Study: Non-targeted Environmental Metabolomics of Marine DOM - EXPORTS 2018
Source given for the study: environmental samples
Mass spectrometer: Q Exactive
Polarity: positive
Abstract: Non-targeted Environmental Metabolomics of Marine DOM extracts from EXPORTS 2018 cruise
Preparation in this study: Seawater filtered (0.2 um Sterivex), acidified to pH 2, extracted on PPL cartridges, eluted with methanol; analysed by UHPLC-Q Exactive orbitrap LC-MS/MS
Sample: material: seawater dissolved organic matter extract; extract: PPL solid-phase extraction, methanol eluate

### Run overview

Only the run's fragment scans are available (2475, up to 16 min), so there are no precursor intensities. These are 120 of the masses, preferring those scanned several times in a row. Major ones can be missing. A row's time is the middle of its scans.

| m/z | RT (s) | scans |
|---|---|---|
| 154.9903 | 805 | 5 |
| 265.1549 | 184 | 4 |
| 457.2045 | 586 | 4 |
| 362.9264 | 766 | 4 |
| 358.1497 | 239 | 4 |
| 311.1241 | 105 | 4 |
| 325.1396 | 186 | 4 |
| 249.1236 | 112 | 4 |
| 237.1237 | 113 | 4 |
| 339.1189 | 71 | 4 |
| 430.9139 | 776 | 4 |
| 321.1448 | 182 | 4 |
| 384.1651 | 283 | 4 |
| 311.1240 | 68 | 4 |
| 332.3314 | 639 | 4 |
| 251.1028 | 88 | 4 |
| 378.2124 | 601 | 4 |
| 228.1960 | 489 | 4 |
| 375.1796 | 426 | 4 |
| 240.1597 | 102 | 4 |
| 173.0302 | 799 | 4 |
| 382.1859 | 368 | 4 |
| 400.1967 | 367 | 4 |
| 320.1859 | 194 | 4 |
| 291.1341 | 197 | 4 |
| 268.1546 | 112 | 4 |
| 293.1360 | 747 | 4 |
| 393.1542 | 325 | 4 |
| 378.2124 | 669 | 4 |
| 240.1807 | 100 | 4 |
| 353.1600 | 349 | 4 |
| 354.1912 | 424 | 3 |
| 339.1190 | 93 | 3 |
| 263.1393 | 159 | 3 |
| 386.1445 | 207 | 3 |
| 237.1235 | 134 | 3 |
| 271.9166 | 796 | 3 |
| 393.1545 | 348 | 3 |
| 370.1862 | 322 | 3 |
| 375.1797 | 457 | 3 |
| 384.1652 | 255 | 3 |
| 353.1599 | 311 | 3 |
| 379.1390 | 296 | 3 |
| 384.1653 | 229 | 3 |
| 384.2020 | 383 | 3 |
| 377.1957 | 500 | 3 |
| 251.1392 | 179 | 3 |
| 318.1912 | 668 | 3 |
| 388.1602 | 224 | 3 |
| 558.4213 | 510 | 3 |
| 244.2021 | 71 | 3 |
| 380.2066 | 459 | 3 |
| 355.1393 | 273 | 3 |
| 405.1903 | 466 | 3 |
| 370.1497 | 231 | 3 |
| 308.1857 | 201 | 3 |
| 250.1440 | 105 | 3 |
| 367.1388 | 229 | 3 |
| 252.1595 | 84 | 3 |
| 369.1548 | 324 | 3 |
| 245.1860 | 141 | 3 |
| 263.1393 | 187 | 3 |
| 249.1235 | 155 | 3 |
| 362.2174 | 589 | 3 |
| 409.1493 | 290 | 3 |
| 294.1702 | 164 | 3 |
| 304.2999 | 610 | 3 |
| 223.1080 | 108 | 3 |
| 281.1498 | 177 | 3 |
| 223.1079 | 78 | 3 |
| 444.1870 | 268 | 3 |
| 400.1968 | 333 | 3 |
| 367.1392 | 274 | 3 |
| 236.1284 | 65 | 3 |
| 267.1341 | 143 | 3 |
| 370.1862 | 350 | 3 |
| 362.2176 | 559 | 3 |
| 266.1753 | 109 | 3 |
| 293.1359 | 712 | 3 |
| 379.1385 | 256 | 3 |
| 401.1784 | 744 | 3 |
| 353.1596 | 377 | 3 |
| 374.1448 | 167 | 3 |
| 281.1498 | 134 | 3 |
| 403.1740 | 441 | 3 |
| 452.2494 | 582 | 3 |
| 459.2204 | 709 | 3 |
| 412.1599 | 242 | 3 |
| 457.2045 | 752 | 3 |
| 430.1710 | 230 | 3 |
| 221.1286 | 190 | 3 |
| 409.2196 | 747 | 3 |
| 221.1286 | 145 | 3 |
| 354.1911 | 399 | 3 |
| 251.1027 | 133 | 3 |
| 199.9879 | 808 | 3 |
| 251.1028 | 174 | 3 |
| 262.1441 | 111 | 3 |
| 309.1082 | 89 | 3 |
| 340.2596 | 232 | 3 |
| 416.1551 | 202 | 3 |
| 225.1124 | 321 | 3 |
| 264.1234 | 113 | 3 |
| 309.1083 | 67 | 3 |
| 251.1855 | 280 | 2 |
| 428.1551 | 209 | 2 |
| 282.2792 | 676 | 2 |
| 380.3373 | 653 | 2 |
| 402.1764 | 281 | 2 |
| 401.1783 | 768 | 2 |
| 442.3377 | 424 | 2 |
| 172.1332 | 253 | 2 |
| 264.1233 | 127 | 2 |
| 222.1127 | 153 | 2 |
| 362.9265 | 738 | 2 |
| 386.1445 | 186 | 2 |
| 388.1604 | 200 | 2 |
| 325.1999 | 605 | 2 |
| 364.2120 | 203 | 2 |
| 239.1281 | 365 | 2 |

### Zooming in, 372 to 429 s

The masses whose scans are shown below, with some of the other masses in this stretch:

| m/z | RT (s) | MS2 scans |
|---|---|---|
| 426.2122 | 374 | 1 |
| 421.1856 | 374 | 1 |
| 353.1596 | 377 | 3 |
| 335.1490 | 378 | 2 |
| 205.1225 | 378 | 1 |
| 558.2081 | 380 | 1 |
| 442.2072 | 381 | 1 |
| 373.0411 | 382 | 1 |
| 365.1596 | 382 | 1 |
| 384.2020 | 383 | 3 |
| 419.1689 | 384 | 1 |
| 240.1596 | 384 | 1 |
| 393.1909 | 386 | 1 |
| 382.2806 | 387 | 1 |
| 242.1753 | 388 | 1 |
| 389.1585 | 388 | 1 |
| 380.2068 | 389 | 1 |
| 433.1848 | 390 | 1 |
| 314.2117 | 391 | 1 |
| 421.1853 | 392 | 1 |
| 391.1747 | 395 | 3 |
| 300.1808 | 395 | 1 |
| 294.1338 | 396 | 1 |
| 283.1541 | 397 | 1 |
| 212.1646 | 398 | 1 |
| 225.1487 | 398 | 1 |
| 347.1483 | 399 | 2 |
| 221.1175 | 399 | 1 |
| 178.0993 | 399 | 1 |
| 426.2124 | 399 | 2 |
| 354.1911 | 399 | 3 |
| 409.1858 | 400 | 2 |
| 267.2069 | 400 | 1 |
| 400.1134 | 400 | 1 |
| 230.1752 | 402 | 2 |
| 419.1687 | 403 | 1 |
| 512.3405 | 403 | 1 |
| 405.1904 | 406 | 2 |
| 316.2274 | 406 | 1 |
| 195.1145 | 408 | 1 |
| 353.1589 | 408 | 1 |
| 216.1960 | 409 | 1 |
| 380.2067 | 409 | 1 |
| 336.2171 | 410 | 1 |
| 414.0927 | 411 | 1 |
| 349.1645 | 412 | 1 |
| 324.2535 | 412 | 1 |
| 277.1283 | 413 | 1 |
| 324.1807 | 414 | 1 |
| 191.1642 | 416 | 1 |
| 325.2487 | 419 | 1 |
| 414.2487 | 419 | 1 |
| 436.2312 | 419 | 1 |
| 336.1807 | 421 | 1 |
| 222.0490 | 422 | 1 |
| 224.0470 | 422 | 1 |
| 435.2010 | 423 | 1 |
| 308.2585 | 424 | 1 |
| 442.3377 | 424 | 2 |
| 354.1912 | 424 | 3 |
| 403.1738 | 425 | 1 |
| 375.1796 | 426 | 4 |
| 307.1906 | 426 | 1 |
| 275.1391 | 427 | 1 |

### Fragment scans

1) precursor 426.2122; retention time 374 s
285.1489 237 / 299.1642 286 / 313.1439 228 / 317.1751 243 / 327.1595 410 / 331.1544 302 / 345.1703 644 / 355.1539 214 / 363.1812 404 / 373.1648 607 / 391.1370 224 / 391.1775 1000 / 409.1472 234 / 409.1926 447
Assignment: Ion C21H32NO8+, likely [M+NH4]+ of C21H28O8; structure open.
Assigned peaks: 285.1489: C18H21O3+; 299.1642: C19H23O3+; 313.1439: C19H21O4+; 317.1751: C19H25O4+; 327.1595: C20H23O4+; 331.1544: C19H23O5+; 345.1703: C20H25O5+; 355.1539: C21H23O5+; 363.1812: C20H27O6+ (loss of CH5NO2); 373.1648: C21H25O6+ (loss of 2 H2O + NH3)

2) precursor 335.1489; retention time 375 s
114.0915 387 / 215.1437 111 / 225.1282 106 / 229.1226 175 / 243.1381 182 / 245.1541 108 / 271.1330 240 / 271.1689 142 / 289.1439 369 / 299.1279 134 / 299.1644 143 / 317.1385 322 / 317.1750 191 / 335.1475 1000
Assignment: Ion C18H23O6+, likely [M+H]+ of C18H22O6; structure open.
Assigned peaks: 215.1437: C15H19O+; 225.1282: C16H17O+; 229.1226: C15H17O2+; 243.1381: C16H19O2+ (loss of C2H4O4); 245.1541: C16H21O2+ (loss of C2H2O4); 271.1330: C17H19O3+ (loss of CH2O2 + H2O); 289.1439: C17H21O4+ (loss of CH2O2); 299.1279: C18H19O4+ (loss of 2 H2O); 317.1385: C18H21O5+ (loss of H2O); 335.1475: precursor

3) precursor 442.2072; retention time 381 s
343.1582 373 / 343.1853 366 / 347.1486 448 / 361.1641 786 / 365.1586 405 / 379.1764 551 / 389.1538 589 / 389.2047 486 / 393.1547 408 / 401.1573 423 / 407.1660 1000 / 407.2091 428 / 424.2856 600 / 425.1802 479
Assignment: The ion is C21H32NO9+.
Assigned peaks: 347.1486: C19H23O6+; 361.1641: C20H25O6+; 365.1586: C19H25O7+ (loss of C2H7NO2); 379.1764: C20H27O7+ (loss of CH5NO2); 389.2047: C18H31NO8+•; 393.1547: C20H25O8+; 425.1802: C21H29O9+ (loss of NH3)

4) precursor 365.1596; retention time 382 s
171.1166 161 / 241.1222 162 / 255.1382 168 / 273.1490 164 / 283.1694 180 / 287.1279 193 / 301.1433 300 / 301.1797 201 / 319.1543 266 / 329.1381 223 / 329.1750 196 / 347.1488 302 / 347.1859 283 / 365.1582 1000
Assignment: Ion C19H25O7+, likely [M+H]+ of C19H24O7; structure open.
Assigned peaks: 171.1166: C13H15+; 241.1222: C16H17O2+; 255.1382: C17H19O2+; 273.1490: C17H21O3+ (loss of C2H4O4); 287.1279: C17H19O4+ (loss of C2H6O3); 301.1433: C18H21O4+ (loss of CH2O2 + H2O); 319.1543: C18H23O5+ (loss of CH2O2); 329.1381: C19H21O5+ (loss of 2 H2O); 347.1488: C19H23O6+ (loss of H2O); 365.1582: precursor

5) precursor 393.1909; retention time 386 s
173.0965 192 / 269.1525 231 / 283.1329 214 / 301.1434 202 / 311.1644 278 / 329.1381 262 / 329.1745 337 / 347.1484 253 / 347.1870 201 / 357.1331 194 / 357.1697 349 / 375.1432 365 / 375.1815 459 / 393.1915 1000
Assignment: Ion C21H29O7+, likely [M+H]+ of C21H28O7; structure open. Class: Prenol lipids.
Assigned peaks: 173.0965: C12H13O+; 283.1329: C18H19O3+; 301.1434: C18H21O4+ (loss of C3H8O3); 311.1644: C20H23O3+; 329.1381: C19H21O5+; 329.1745: C20H25O4+ (loss of CH2O2 + H2O); 347.1484: C19H23O6+ (loss of C2H6O); 357.1697: C21H25O5+ (loss of 2 H2O); 393.1915: precursor

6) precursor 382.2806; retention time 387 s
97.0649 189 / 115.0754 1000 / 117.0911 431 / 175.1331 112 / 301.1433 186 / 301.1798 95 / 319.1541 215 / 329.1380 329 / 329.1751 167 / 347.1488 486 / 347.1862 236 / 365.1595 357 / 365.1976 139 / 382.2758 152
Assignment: Ion C18H40NO7+, likely [M+NH4]+ of C18H36O7; structure open. Some main peaks are unassigned, so the spectrum may be mixed.

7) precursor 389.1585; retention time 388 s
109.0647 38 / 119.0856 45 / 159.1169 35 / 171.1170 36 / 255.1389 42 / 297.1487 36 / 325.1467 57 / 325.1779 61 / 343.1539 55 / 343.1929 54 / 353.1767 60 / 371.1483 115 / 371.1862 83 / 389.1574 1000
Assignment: Tentative composition C19H26NaO7+. This scan alone may not settle the call.
Assigned peaks: 109.0647: C7H9O+; 119.0856: C9H11+; 159.1169: C12H15+; 171.1170: C13H15+; 255.1389: C17H19O2+; 297.1487: C19H21O3+; 389.1574: precursor

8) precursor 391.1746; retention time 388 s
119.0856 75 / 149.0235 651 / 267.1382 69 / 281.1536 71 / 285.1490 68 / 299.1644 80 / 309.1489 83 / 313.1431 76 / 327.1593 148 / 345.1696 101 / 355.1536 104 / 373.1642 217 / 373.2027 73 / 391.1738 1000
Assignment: Ion C21H27O7+, likely [M+H]+ of C21H26O7; structure open.
Assigned peaks: 119.0856: C9H11+; 149.0235: C8H5O3+; 267.1382: C18H19O2+; 281.1536: C19H21O2+; 285.1490: C18H21O3+; 299.1644: C19H23O3+ (loss of C2H4O4); 309.1489: C20H21O3+; 313.1431: C19H21O4+ (loss of C2H6O3); 327.1593: C20H23O4+ (loss of CH2O2 + H2O); 345.1696: C20H25O5+ (loss of CH2O2); 355.1536: C21H23O5+ (loss of 2 H2O); 373.1642: C21H25O6+ (loss of H2O); 391.1738: precursor

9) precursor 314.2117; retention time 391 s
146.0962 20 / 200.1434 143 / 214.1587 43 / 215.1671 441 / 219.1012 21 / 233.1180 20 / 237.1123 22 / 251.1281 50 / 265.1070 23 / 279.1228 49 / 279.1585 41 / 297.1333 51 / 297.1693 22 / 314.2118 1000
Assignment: Ion C20H28NO2+, likely [M+H]+ of C20H27NO2; structure open.
Assigned peaks: 146.0962: C10H12N+; 200.1434: C14H18N+; 214.1587: C15H20N+; 215.1671: C15H21N+•; 314.2118: precursor

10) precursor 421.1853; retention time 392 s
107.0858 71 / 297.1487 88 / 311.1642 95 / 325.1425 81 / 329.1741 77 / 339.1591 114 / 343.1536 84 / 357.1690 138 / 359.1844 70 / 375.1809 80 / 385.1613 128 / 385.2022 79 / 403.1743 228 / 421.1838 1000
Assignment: Ion C22H29O8+, likely [M+H]+ of C22H28O8; structure open.
Assigned peaks: 107.0858: C8H11+; 297.1487: C19H21O3+; 311.1642: C20H23O3+; 329.1741: C20H25O4+ (loss of C2H4O4); 339.1591: C21H23O4+; 343.1536: C20H23O5+ (loss of C2H6O3); 357.1690: C21H25O5+ (loss of CH2O2 + H2O); 359.1844: C21H27O5+ (loss of CH2O3); 375.1809: C21H27O6+ (loss of CH2O2); 403.1743: C22H27O7+ (loss of H2O); 421.1838: precursor
Chance of each structure for C22H28O8 [M+H]+: CC1CC12C(=O)C1=C(C(=O)C2O)C2(C)CCCC(C)(CC(=O)O)C2C(O)C1OC=O (0.10); none of these (0.90)

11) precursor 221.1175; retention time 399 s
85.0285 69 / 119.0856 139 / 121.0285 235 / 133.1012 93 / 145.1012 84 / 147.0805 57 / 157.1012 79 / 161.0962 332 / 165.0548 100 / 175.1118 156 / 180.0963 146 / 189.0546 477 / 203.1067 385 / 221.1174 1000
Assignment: Ion C13H17O3+, likely [M+H]+ of C13H16O3; structure open.
Assigned peaks: 85.0285: C4H5O2+; 119.0856: C9H11+; 121.0285: C7H5O2+; 133.1012: C10H13+ (loss of C3H4O3); 145.1012: C11H13+ (loss of C2H4O3); 147.0805: C10H11O+ (loss of C3H6O2); 157.1012: C12H13+ (loss of CH2O2 + H2O); 161.0962: C11H13O+ (loss of C2H4O2); 165.0548: C9H9O3+ (loss of C4H8); 175.1118: C12H15O+ (loss of CH2O2); 203.1067: C13H15O2+ (loss of H2O); 221.1174: precursor

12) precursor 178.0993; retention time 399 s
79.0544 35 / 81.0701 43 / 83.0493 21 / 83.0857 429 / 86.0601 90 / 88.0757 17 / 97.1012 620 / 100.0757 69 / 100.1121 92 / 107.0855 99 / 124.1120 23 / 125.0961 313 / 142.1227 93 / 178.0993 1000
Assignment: Tentatively 8-chlorooctanamide, NC(=O)CCCCCCCCl (C8H16ClNO, [M+H]+). Class: Fatty Acyls.
Assigned peaks: 79.0544: C6H7+; 81.0701: C6H9+; 83.0857: C6H11+ (loss of C2H6ClNO); 86.0601: C4H8NO+ (loss of C4H9Cl); 97.1012: C7H13+ (loss of CH4ClNO); 100.0757: C5H10NO+ (loss of C3H7Cl); 100.1121: C6H14N+ (loss of C2H3ClO); 142.1227: C8H16NO+ (loss of HCl); 178.0993: precursor
Chance of each structure for C8H16ClNO [M+H]+: 8-chlorooctanamide, NC(=O)CCCCCCCCl (0.64); none of these (0.36)

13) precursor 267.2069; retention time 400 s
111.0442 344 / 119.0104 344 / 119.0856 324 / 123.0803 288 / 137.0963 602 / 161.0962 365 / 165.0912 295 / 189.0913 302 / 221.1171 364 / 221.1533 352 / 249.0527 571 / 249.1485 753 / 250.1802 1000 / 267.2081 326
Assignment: Tentative composition C15H27N2O2+.
Assigned peaks: 111.0442: C6H7O2+; 119.0856: C9H11+; 137.0963: C9H13O+; 165.0912: C10H13O2+; 221.1533: C14H21O2+ (loss of CH6N2); 250.1802: C15H24NO2+ (loss of NH3); 267.2081: precursor

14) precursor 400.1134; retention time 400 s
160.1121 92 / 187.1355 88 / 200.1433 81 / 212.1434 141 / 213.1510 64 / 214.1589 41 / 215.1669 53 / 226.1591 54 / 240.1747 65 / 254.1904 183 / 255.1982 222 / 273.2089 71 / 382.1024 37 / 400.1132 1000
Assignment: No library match. No confident formula. Neutral losses: H2O to 382.1024. Small ions: 160.1121 C11H14N+.

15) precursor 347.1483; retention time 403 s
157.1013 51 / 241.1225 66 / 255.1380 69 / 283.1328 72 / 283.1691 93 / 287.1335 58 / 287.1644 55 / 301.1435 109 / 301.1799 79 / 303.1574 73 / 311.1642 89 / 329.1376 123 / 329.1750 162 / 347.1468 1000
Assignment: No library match. No confident formula. Neutral losses: H2O to 329.1376, CO2 to 303.1574, CH2O2 to 301.1435, CH2O2 + H2O to 283.1328. Small ions: 157.1013 C12H13+.

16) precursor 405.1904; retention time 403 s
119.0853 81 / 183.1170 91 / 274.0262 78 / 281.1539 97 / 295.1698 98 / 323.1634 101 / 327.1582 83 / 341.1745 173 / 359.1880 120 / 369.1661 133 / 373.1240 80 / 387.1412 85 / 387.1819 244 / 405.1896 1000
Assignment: Ion C22H29O7+, likely [M+H]+ of C22H28O7; structure open.
Assigned peaks: 119.0853: C9H11+; 183.1170: C14H15+; 281.1539: C19H21O2+; 295.1698: C20H23O2+; 323.1634: C21H23O3+; 341.1745: C21H25O4+ (loss of CH2O2 + H2O); 405.1896: precursor

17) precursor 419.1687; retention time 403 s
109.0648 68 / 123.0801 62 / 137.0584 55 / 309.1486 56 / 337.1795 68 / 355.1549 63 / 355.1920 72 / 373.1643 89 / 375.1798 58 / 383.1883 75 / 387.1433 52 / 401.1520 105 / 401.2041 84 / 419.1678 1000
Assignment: Tentative composition C22H27O8+. This scan alone may not settle the call.
Assigned peaks: 109.0648: C7H9O+; 309.1486: C20H21O3+; 355.1549: C21H23O5+ (loss of CH2O2 + H2O); 373.1643: C21H25O6+ (loss of CH2O2); 375.1798: C21H27O6+ (loss of CO2); 387.1433: C21H23O7+ (loss of CH4O); 419.1678: precursor

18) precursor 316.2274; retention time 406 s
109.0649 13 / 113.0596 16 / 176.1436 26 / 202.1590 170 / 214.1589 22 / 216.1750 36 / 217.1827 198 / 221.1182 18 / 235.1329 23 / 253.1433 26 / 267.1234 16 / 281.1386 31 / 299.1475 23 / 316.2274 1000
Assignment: Ion C20H30NO2+, likely [M+H]+ of C20H29NO2; structure open.
Assigned peaks: 109.0649: C7H9O+; 113.0596: C6H9O2+; 176.1436: C12H18N+; 202.1590: C14H20N+; 214.1589: C15H20N+; 216.1750: C15H22N+; 217.1827: C15H23N+•; 316.2274: precursor

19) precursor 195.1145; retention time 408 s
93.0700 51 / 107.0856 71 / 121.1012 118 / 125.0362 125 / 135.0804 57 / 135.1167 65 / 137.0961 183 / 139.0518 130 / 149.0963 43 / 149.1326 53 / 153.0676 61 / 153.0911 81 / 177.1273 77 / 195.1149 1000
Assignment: The ion is C8H20O3P+.

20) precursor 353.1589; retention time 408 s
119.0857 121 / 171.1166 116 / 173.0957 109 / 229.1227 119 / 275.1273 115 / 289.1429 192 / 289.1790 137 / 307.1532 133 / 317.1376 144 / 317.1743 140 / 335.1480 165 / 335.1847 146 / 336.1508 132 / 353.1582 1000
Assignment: Ion C18H25O7+, likely [M+H]+ of C18H24O7; structure open.
Assigned peaks: 119.0857: C9H11+; 171.1166: C13H15+; 173.0957: C12H13O+; 229.1227: C15H17O2+; 275.1273: C16H19O4+ (loss of C2H6O3); 289.1429: C17H21O4+ (loss of CH2O2 + H2O); 307.1532: C17H23O5+ (loss of CH2O2); 317.1376: C18H21O5+ (loss of 2 H2O); 353.1582: precursor

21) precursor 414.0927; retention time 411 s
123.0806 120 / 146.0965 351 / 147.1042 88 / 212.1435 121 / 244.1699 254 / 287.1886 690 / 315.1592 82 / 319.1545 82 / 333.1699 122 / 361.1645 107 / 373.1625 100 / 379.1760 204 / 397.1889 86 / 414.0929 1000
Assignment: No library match. No confident formula. Small ions: 146.0965 C10H12N+.

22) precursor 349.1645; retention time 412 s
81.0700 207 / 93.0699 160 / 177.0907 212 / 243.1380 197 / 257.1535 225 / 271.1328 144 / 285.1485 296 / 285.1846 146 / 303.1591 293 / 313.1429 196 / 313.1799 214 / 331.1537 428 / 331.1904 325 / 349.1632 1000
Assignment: Ion C19H25O6+, likely [M+H]+ of C19H24O6; structure open.
Assigned peaks: 81.0700: C6H9+; 93.0699: C7H9+; 177.0907: C11H13O2+; 243.1380: C16H19O2+; 257.1535: C17H21O2+ (loss of C2H4O4); 271.1328: C17H19O3+ (loss of C2H6O3); 285.1485: C18H21O3+ (loss of CH2O2 + H2O); 303.1591: C18H23O4+ (loss of CH2O2); 313.1429: C19H21O4+ (loss of 2 H2O); 331.1537: C19H23O5+ (loss of H2O); 349.1632: precursor

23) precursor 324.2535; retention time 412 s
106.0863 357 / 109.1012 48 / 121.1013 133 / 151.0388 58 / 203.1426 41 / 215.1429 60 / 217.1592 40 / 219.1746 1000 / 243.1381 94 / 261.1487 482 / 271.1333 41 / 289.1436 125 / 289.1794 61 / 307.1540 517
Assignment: [M+H]+ of C19H33NO3; a weak lead is 4-[[bis(2-hydroxyethyl)amino]methyl]-2,6-ditert-butylphenol, CC(C)(C)c1cc(CN(CCO)CCO)cc(C(C)(C)C)c1O or something close to it. Class: Benzene and substituted derivatives.
Assigned peaks: 106.0863: C4H12NO2+; 109.1012: C8H13+; 121.1013: C9H13+; 151.0388: C8H7O3+; 219.1746: C15H23O+
Chance of each structure for C19H33NO3 [M+H]+: 4-[[bis(2-hydroxyethyl)amino]methyl]-2,6-ditert-butylphenol, CC(C)(C)c1cc(CN(CCO)CCO)cc(C(C)(C)C)c1O (0.23); none of these (0.77)

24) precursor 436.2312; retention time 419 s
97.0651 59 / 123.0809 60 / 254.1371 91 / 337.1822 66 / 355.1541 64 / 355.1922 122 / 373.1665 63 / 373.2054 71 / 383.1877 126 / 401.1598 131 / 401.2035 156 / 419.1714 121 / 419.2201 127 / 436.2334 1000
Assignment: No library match. No confident formula. Small ions: 97.0651 C6H9O+.

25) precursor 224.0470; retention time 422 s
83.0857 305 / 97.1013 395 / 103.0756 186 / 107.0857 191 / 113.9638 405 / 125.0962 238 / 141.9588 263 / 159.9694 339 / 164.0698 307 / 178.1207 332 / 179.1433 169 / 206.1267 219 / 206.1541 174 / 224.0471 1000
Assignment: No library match. No confident formula. Small ions: 107.0857 C8H11+.

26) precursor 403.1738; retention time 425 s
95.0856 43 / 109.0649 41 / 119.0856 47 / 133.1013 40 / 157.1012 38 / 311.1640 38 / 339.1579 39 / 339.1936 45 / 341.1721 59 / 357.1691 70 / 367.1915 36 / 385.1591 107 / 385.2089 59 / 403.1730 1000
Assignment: Tentative composition C20H28NaO7+. This scan alone may not settle the call.
Assigned peaks: 95.0856: C7H11+; 109.0649: C7H9O+; 119.0856: C9H11+; 133.1013: C10H13+; 157.1012: C12H13+; 311.1640: C20H23O3+; 341.1721: C19H26NaO4+ (loss of CH2O3); 403.1730: precursor

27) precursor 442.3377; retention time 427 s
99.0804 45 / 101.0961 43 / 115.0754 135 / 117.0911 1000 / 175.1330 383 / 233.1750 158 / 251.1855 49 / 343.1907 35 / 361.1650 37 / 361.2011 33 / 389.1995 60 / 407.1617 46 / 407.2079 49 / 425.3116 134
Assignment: Likely PPG (7), CC(O)COC(C)COC(C)COC(C)COC(C)COC(C)COC(C)CO (C21H44O8, [M+NH4]+). Class: Organooxygen compounds.
Assigned peaks: 99.0804: C6H11O+; 101.0961: C6H13O+; 115.0754: C6H11O2+; 117.0911: C6H13O2+; 175.1330: C9H19O3+; 233.1750: C12H25O4+; 251.1855: C12H27O5+; 425.3116: C21H45O8+ (loss of NH3)
Chance of each structure for C21H44O8 [M+NH4]+: PPG (7), CC(O)COC(C)COC(C)COC(C)COC(C)COC(C)COC(C)CO (0.73); CC(O)COCC(C)OCC(C)OCC(C)OCC(C)OCC(C)OCC(C)O (0.04); none of these (0.23)

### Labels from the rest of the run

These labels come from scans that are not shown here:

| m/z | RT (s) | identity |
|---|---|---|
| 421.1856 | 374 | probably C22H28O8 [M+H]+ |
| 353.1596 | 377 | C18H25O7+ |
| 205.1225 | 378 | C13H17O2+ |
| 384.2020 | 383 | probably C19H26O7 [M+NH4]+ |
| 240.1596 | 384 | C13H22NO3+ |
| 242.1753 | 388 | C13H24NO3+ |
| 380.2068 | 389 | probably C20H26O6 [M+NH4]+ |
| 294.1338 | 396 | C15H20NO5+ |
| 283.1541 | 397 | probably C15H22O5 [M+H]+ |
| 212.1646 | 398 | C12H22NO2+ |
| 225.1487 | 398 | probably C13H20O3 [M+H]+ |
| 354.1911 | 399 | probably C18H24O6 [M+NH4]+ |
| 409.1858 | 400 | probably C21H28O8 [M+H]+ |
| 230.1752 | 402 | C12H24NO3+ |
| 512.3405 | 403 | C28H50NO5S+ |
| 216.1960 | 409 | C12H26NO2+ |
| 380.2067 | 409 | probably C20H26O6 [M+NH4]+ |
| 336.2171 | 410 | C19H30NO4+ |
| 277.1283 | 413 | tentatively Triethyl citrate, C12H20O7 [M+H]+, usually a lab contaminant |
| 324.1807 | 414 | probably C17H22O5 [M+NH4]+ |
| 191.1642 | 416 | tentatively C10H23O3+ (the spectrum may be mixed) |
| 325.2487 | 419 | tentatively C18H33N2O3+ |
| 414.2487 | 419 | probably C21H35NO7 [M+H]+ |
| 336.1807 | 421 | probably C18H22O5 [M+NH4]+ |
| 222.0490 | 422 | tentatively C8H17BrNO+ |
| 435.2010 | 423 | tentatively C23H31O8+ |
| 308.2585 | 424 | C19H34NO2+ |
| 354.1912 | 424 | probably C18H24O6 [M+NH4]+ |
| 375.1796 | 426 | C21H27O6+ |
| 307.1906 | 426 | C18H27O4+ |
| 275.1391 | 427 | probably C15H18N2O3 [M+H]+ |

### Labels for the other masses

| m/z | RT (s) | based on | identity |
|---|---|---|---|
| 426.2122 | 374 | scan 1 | probably C21H28O8 [M+NH4]+ |
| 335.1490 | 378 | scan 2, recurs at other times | probably C18H22O6 [M+H]+ (perhaps background, or a peak's tail) |
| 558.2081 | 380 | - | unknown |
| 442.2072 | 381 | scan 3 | C21H32NO9+ |
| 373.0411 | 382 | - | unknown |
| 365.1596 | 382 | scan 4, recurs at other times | probably C19H24O7 [M+H]+ (perhaps background, or a peak's tail) |
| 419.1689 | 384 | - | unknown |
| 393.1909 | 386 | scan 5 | probably C21H28O7 [M+H]+ |
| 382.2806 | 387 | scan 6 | probably C18H36O7 [M+NH4]+ (the spectrum may be mixed) |
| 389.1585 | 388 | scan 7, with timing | probably [M+Na]+ of the molecule that gives 384.2020 (C19H26O7) |
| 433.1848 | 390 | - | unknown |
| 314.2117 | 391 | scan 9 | probably C20H27NO2 [M+H]+ |
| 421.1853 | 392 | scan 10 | probably C22H28O8 [M+H]+ |
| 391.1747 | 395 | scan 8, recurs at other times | probably C21H26O7 [M+H]+ (perhaps background, or a peak's tail) |
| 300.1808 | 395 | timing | probably [M+NH4]+ of the molecule that gives 283.1541 (C15H22O5) |
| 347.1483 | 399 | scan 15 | unknown |
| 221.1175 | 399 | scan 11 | probably C13H16O3 [M+H]+ |
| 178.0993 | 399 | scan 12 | tentatively 8-chlorooctanamide, C8H16ClNO [M+H]+ |
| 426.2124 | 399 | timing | probably [M+NH4]+ of the molecule that gives 409.1858 (C21H28O8) |
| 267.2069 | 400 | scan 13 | tentatively C15H27N2O2+ |
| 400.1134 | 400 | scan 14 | unknown |
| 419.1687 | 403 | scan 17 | tentatively C22H27O8+ |
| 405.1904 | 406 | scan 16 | probably C22H28O7 [M+H]+ |
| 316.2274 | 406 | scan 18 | probably C20H29NO2 [M+H]+ |
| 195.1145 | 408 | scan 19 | probably C8H20O3P+ |
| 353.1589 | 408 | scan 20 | probably C18H24O7 [M+H]+ |
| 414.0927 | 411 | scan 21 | unknown |
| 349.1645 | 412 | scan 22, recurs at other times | probably C19H24O6 [M+H]+ (perhaps background, or a peak's tail) |
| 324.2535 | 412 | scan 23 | tentatively 4-[[bis(2-hydroxyethyl)amino]methyl]-2,6-ditert-butylphenol or an isomer, C19H33NO3 [M+H]+, usually a lab contaminant |
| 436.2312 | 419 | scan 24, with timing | probably [M+Na]+ of the molecule that gives 414.2487 (C21H35NO7) |
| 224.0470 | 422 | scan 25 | unknown |
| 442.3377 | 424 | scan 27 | likely PPG (7), C21H44O8 [M+NH4]+, usually a lab contaminant |
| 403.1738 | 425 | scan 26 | tentatively C20H28NaO7+ |

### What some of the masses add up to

- At 383 s, 2 masses probably come from one molecule, C19H26O7: 384.2020 [M+NH4]+ and 389.1585 [M+Na]+.
- At 397 s, 2 masses probably come from one molecule, C15H22O5: 283.1541 [M+H]+ and 300.1808 [M+NH4]+.
- At 400 s, 2 masses probably come from one molecule, C21H28O8: 409.1858 [M+H]+ and 426.2124 [M+NH4]+.
- At 419 s, 2 masses probably come from one molecule, C21H35NO7: 414.2487 [M+H]+ and 436.2312 [M+Na]+.